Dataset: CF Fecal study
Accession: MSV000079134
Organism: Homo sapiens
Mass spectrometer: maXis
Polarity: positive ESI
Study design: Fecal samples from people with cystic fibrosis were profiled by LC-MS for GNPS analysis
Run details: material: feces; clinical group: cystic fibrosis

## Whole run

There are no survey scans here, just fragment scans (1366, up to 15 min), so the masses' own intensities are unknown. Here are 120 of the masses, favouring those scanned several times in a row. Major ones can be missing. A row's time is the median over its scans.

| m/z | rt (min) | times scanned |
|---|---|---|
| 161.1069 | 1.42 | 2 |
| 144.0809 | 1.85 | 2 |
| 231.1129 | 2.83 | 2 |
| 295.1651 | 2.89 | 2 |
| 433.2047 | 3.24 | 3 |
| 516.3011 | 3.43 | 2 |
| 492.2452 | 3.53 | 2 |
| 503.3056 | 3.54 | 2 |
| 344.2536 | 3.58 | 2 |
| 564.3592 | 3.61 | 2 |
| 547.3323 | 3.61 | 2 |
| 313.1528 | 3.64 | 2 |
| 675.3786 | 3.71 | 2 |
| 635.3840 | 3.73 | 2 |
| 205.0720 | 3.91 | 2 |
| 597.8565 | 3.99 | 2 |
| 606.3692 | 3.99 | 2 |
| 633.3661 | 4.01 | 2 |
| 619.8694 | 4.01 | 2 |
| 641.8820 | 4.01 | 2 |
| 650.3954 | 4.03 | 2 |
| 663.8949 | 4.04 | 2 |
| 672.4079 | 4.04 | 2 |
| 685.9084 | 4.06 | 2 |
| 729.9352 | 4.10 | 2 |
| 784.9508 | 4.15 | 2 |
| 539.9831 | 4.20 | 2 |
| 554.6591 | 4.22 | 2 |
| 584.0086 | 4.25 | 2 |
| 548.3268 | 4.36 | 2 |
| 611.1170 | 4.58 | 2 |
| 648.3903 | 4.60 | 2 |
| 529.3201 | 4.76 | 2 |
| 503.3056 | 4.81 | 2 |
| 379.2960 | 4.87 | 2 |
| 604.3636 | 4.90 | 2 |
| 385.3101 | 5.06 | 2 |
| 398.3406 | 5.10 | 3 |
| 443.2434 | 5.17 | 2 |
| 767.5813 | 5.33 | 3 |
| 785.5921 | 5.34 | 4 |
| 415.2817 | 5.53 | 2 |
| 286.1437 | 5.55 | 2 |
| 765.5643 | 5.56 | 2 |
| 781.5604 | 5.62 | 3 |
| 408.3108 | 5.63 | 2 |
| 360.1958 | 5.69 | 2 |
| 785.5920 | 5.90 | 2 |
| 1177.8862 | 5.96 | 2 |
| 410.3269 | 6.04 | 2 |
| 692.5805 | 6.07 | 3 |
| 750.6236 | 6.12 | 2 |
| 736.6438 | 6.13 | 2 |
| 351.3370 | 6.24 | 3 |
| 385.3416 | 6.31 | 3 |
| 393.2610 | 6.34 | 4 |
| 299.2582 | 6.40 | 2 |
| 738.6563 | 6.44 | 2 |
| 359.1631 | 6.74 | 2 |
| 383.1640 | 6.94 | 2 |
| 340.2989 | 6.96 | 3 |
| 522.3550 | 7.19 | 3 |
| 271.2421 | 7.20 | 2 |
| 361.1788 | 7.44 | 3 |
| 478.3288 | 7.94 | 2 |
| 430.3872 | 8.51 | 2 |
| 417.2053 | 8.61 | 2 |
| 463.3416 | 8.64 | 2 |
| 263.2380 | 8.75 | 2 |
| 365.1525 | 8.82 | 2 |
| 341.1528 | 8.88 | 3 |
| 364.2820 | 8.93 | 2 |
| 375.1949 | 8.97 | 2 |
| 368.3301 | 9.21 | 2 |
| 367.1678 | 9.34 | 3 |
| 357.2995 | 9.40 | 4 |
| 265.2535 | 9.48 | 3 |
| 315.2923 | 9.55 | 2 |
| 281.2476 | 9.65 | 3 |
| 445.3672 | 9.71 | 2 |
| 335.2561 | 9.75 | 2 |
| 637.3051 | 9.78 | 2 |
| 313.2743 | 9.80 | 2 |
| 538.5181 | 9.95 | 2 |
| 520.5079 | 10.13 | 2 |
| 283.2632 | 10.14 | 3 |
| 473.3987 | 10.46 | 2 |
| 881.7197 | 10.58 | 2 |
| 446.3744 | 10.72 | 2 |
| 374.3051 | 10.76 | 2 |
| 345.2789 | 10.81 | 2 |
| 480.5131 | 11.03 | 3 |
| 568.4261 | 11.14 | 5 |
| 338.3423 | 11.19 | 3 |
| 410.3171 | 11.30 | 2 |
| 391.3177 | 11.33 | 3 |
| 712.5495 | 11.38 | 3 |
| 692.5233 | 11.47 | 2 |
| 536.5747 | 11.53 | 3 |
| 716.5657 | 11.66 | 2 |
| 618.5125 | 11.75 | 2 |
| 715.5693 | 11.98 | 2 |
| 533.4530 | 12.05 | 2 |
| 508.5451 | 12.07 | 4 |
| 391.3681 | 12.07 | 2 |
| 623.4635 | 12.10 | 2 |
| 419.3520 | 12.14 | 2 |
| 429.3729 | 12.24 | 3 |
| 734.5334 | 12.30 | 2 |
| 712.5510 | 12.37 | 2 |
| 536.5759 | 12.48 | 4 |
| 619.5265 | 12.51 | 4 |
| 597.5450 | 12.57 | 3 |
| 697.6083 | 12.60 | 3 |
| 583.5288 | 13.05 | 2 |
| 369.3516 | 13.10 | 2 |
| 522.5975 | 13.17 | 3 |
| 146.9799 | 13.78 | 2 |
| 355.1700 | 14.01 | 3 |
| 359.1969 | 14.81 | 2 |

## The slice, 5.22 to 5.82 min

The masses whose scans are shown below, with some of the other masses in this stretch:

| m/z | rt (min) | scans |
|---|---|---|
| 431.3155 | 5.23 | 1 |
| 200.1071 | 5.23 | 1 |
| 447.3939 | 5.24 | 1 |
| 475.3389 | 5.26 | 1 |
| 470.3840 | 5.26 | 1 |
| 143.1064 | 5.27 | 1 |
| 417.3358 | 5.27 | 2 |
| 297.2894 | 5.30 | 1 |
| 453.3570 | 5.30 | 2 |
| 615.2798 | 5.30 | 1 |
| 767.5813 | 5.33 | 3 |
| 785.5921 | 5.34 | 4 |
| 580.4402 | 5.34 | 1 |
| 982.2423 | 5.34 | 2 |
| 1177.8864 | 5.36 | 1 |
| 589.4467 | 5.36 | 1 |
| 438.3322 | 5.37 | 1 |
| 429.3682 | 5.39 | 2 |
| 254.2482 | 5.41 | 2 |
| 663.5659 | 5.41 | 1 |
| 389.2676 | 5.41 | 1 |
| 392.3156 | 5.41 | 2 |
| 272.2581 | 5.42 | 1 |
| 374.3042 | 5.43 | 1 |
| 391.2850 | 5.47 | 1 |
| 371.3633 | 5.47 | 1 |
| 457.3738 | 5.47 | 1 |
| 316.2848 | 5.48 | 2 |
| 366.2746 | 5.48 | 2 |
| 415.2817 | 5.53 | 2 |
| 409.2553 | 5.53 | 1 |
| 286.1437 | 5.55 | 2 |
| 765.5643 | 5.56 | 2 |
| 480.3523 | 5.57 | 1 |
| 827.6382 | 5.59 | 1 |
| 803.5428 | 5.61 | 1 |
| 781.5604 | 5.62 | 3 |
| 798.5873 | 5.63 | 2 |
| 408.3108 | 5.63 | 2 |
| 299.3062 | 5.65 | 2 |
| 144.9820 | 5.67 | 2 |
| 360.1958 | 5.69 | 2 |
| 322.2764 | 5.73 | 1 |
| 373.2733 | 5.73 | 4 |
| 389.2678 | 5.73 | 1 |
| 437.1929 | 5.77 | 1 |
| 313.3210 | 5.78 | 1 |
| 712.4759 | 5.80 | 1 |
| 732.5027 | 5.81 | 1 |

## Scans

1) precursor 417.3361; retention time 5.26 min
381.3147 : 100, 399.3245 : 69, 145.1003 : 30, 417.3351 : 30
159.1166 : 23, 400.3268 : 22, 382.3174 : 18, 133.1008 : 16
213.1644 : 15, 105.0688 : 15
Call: Ion formula C27H45O3+; adduct and structure open. Class: Steroids and steroid derivatives.

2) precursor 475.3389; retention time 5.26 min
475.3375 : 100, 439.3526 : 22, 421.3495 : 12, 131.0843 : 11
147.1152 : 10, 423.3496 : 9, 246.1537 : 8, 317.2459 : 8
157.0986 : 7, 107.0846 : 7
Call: By mass alone: 107.0846 C8H11+. No formula scored well. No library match.

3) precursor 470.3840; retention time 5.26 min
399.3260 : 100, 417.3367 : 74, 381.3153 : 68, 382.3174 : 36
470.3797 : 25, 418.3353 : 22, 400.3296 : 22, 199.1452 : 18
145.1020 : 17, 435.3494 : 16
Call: Ion formula probably C27H52NO5+. This ion alone may not settle the call.

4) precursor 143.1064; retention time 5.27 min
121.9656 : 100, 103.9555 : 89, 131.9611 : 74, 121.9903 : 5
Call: Likely formula C8H14O2 ([M+H]+, ion C8H15O2+). Some main peaks are unassigned, so the spectrum may be mixed.

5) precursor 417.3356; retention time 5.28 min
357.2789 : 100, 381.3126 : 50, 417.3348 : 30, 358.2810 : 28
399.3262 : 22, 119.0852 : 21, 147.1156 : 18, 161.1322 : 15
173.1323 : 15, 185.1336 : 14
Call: Precursor loses H2O to 399.3262, 2 H2O to 381.3126. Ion formula C27H45O3+; adduct and structure open. A better scan would help confirm this.

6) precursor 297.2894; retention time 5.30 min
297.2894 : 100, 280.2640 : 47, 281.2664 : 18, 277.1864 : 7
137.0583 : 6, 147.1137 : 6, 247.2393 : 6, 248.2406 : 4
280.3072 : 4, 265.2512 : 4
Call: A weak lead: FA 15:1 amide of 1,3-diaminopropane, C18H36N2O, [M+H]+.

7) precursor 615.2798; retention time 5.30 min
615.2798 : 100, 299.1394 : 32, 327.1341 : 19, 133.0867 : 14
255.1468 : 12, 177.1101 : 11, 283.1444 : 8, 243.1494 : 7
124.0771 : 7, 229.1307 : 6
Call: By mass alone: 133.0867 C6H13O3+. No formula scored well. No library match.

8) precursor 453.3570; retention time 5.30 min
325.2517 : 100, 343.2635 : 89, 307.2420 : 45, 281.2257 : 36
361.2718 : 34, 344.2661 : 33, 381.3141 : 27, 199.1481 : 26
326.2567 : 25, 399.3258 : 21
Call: Precursor loses 3 H2O to 399.3258. Ion formula probably C27H49O5+. Some main peaks are unassigned, so the spectrum may be mixed.

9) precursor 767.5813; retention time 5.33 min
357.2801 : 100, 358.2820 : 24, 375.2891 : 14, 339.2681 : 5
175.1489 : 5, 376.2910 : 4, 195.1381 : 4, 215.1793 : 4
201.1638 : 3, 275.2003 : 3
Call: Ion formula C48H79O7+; adduct and structure open. Class: Steroids and steroid derivatives.

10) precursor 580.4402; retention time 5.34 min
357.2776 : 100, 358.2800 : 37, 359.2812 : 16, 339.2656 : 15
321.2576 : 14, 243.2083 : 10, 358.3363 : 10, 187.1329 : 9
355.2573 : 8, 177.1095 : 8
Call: No formula scored well. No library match.

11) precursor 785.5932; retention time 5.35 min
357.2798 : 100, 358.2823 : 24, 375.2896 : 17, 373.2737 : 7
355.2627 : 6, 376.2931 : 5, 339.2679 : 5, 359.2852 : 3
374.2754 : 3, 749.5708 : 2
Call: Ion formula C48H81O8+; adduct and structure open.

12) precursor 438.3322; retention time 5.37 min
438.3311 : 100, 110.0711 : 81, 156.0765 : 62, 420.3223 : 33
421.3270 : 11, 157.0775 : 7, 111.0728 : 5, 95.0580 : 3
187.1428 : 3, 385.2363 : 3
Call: Likely formula C24H43N3O4 ([M+H]+, ion C24H44N3O4+).

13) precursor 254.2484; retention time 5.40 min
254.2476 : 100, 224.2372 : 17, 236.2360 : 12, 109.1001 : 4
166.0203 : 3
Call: Ion formula C16H32NO+; adduct and structure open.
Chance of each structure for C16H31NO [M+H]+:
  CCCCCCCCCC1OCN2CCCCC12, p=0.10
  none of these, p=0.90

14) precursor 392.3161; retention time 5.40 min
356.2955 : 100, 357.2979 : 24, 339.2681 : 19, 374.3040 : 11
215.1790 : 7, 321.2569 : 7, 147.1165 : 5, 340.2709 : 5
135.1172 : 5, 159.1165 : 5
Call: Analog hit: a known compound | CC(CCC(=O)O)C1CCC2C3CCC4C(O)C(O)CCC4(C)C3CCC12C | [M+H]+ | delta -0.9840 | +HN -O. That gives C24H41NO3 ([M+H]+). The formula is firmer than the structure.

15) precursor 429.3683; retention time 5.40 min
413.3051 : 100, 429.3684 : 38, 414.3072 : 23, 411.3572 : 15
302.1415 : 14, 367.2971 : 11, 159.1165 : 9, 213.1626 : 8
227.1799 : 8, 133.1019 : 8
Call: Precursor loses H2O to 411.3572. Ion formula probably C24H49N2O4+. A better scan would help confirm this. Some main peaks are unassigned, so the spectrum may be mixed.

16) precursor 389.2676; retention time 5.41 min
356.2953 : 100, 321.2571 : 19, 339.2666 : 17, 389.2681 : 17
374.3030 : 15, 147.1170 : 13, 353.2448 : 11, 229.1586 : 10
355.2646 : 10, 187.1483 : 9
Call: Precursor loses 2 H2O to 353.2448. Ion formula probably C24H37O4+. Some main peaks are unassigned, so the spectrum may be mixed.

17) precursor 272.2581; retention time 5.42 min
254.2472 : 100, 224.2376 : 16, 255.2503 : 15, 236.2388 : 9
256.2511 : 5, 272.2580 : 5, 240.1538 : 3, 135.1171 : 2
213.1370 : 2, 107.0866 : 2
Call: Ion formula C16H34NO2+; adduct and structure open. This ion alone may not settle the call.

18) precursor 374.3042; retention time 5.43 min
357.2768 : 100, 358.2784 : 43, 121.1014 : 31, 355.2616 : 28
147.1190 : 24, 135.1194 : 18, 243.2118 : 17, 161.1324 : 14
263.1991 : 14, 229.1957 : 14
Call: Appears at about the same time as scan 14, and together they fit one molecule, C24H41NO3, as [M+H]+ there and [M+H-H2O]+ here. That would make the ion C24H40NO2+.

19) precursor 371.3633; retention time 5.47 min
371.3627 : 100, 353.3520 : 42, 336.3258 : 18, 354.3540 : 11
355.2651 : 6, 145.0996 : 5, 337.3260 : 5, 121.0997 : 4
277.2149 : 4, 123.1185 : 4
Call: Precursor loses H2O to 353.3520, H2O + NH3 to 336.3258. Ion formula probably C22H47N2O2+.

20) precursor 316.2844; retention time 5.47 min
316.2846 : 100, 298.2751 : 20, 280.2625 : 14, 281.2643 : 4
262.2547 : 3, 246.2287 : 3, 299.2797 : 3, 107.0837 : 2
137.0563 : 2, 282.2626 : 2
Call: Precursor loses 2 H2O to 280.2625. Likely formula C18H37NO3 ([M+H]+, ion C18H38NO3+).
Chance of each structure for C18H37NO3 [M+H]+:
  Prosopine, CC(O)CCCCCCCCCCC1CCC(O)C(CO)N1, p=0.29
  none of these, p=0.71

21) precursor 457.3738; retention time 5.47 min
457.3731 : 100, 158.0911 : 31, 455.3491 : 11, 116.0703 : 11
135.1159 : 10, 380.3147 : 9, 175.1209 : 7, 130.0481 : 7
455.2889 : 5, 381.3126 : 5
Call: Ion formula probably C24H49N4O4+. A better scan would help confirm this.

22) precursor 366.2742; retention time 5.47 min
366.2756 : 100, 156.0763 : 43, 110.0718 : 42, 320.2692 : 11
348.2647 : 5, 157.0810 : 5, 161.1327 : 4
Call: Likely formula C20H35N3O3 ([M+H]+, ion C20H36N3O3+). Class: Carboxylic acids and derivatives.
Chance of each structure for C20H35N3O3 [M+H]+:
  C14:0 N-Acyl Histidine, CCCCCCCCCCCCCC(=O)NC(Cc1cnc[nH]1)C(=O)O, p=0.14
  none of these, p=0.86

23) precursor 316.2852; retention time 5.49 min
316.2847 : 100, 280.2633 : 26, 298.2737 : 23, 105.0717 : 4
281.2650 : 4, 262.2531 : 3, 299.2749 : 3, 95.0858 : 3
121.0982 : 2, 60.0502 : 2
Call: Ion formula C18H38NO3+; adduct and structure open.

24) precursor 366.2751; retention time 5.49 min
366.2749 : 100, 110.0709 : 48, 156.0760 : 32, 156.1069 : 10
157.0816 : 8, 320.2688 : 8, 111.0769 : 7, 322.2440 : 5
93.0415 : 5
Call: Likely formula C20H35N3O3 ([M+H]+, ion C20H36N3O3+).
Chance of each structure for C20H35N3O3 [M+H]+:
  C14:0 N-Acyl Histidine, CCCCCCCCCCCCCC(=O)NC(Cc1cnc[nH]1)C(=O)O, p=0.14
  none of these, p=0.86

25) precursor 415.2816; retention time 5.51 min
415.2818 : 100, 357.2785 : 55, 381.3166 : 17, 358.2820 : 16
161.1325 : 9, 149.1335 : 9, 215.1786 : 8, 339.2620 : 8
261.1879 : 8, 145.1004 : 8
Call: [M+Na]+ of C24H40O4; probably ChenoDeoxyCholic acid, CC(CCC(=O)O)C1CCC2C3C(O)CC4CC(O)CCC4(C)C3CCC12C or a near isomer.

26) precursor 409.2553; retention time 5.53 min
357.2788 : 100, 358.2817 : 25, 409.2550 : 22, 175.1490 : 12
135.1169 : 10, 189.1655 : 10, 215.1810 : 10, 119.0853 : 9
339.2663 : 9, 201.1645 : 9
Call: By mass alone: 135.1169 C10H15+, 119.0853 C9H11+. No formula scored well. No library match.

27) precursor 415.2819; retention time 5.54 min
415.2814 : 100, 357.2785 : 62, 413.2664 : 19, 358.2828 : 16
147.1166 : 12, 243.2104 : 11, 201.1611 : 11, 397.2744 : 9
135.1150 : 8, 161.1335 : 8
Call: Tentative: ChenoDeoxyCholic acid (C24H40O4, [M+Na]+), CC(CCC(=O)O)C1CCC2C3C(O)CC4CC(O)CCC4(C)C3CCC12C, or a close isomer. The isomer Isodeoxycholic acid (CC(CCC(=O)O)C1CCC2C3C(O)CC4CCCCC4(C)C3CC(O)C12C) fits about as well.

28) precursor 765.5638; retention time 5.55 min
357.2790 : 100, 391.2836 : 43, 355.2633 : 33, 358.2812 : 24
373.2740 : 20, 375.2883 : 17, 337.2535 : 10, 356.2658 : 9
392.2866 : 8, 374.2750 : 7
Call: Ion formula probably C48H77O7+.

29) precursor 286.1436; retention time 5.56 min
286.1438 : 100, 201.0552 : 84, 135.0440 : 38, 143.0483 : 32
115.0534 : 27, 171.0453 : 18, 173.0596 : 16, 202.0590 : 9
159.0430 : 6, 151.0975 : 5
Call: [M+H]+ of Piperine (C17H19NO3); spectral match. O=C(C=CC=Cc1ccc2c(c1)OCO2)N1CCCCC1

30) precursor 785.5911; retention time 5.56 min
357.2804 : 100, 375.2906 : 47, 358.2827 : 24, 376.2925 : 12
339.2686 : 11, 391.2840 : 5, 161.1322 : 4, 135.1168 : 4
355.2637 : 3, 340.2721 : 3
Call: Ion formula C48H81O8+; adduct and structure open.

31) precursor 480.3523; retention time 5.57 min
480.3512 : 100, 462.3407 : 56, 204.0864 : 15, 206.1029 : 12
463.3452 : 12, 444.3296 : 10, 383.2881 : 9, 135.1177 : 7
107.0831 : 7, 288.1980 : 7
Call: Precursor loses H2O to 462.3407, 2 H2O to 444.3296. Ion formula probably C24H50NO8+. A better scan would help confirm this.

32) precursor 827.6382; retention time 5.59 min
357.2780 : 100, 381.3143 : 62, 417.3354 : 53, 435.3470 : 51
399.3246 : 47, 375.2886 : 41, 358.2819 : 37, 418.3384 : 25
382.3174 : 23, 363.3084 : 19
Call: No formula scored well. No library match.

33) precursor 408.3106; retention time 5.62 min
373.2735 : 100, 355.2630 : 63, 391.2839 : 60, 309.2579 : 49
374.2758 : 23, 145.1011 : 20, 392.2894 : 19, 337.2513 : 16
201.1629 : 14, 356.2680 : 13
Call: Ion formula C24H42NO4+; adduct and structure open.

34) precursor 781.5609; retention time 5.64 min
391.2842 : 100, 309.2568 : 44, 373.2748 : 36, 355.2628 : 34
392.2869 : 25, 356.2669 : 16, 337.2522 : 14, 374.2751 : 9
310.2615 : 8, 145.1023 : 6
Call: Ion formula C48H77O8+; adduct and structure open.

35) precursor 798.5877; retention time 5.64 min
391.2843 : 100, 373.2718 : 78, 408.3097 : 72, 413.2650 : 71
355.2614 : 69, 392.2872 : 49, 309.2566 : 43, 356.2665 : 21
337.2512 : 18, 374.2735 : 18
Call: Ion formula C48H80NO8+; adduct and structure open. This ion alone may not settle the call.

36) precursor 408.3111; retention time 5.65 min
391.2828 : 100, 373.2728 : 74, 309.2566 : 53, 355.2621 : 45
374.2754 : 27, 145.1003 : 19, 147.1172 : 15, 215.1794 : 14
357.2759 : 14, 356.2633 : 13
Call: Ion formula C24H42NO4+; adduct and structure open. Class: Steroids and steroid derivatives.

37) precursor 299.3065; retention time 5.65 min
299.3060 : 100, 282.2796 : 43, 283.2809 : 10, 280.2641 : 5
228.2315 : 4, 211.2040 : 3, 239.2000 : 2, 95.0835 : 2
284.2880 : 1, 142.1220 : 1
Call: Precursor loses NH3 to 282.2796. Likely formula C18H38N2O ([M+H]+, ion C18H39N2O+). A better scan would help confirm this.

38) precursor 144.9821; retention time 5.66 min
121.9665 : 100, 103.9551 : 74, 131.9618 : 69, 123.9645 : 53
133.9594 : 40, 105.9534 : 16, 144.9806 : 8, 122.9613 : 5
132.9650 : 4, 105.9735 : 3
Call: Likely inorganic or metal-containing ion.

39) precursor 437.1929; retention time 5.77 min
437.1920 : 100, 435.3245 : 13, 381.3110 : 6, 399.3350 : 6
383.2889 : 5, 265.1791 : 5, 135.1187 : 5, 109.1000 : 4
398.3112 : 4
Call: Ion formula probably C24H30NaO6+. A better scan would help confirm this.

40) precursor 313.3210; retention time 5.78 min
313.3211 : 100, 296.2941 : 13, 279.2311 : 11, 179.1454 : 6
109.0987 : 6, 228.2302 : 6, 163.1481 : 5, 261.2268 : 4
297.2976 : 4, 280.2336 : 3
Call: Precursor loses NH3 to 296.2941. Likely formula C19H40N2O ([M+H]+, ion C19H41N2O+).

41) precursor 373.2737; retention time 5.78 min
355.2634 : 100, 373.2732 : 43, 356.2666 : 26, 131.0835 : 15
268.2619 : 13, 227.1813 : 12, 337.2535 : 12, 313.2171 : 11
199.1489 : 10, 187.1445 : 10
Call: Ion formula C24H37O3+; adduct and structure open. Class: Steroids and steroid derivatives.
Chance of each structure for C24H40O5 [M+H-2H2O]+:
  cholic acid, CC(CCC(=O)O)C1CCC2C3C(O)CC4CC(O)CCC4(C)C3CC(O)C12C, p=0.11
  none of these, p=0.89

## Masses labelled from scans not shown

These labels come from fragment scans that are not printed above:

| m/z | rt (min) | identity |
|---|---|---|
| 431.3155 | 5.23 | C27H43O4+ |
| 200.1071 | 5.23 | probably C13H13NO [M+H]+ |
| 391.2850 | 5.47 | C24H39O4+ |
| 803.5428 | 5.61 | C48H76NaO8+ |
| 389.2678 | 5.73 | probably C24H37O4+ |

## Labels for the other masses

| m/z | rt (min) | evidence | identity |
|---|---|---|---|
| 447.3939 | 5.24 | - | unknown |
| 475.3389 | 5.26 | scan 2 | unknown |
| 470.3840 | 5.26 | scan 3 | tentatively C27H52NO5+ |
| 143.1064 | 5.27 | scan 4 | probably C8H14O2 [M+H]+ (the spectrum may be mixed) |
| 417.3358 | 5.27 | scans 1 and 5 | C27H45O3+ |
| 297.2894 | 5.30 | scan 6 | tentatively FA 15:1 amide of 1,3-diaminopropane, C18H36N2O [M+H]+ |
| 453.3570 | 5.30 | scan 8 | tentatively C27H49O5+ (the spectrum may be mixed) |
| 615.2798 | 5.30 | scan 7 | unknown |
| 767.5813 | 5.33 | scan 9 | C48H79O7+ |
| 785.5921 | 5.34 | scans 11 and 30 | C48H81O8+ |
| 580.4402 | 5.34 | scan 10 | unknown |
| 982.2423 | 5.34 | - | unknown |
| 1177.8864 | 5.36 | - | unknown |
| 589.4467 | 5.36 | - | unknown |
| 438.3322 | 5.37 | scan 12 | probably C24H43N3O4 [M+H]+ |
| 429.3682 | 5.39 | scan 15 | tentatively C24H49N2O4+ (the spectrum may be mixed) |
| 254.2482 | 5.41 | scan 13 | C16H32NO+ |
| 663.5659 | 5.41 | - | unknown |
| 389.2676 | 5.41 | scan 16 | tentatively C24H37O4+ (the spectrum may be mixed) |
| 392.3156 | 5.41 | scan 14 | probably C24H41NO3 [M+H]+ |
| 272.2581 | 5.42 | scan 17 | probably C16H34NO2+ |
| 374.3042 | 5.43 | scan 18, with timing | probably [M+H-H2O]+ of the molecule that gives 392.3156 (C24H41NO3) |
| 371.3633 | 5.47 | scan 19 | tentatively C22H47N2O2+ |
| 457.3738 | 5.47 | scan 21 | tentatively C24H49N4O4+ |
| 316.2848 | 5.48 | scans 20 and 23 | probably C18H37NO3 [M+H]+ |
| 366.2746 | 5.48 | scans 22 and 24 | probably C20H35N3O3 [M+H]+ |
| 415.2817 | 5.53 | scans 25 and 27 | likely ChenoDeoxyCholic acid or an isomer, C24H40O4 [M+Na]+ |
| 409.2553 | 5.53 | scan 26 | unknown |
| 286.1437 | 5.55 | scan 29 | putatively Piperine, C17H19NO3 [M+H]+ |
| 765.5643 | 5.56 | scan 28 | tentatively C48H77O7+ |
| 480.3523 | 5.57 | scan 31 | tentatively C24H50NO8+ |
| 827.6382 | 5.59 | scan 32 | unknown |
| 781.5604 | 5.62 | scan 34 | C48H77O8+ |
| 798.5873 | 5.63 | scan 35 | probably C48H80NO8+ |
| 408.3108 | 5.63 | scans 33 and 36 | C24H42NO4+ |
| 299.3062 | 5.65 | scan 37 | probably C18H38N2O [M+H]+ |
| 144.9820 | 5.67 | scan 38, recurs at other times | probably an inorganic or metal-containing ion (perhaps background, or a peak's tail) |
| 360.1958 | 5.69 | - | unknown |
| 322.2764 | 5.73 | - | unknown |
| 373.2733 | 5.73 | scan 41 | C24H37O3+ |
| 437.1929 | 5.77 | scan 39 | tentatively C24H30NaO6+ |
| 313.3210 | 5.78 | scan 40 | probably C19H40N2O [M+H]+ |
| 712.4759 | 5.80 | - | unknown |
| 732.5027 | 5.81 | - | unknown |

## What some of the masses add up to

- At 5.41 min, 2 masses probably come from one molecule, C24H41NO3: 392.3156 [M+H]+ and 374.3042 [M+H-H2O]+.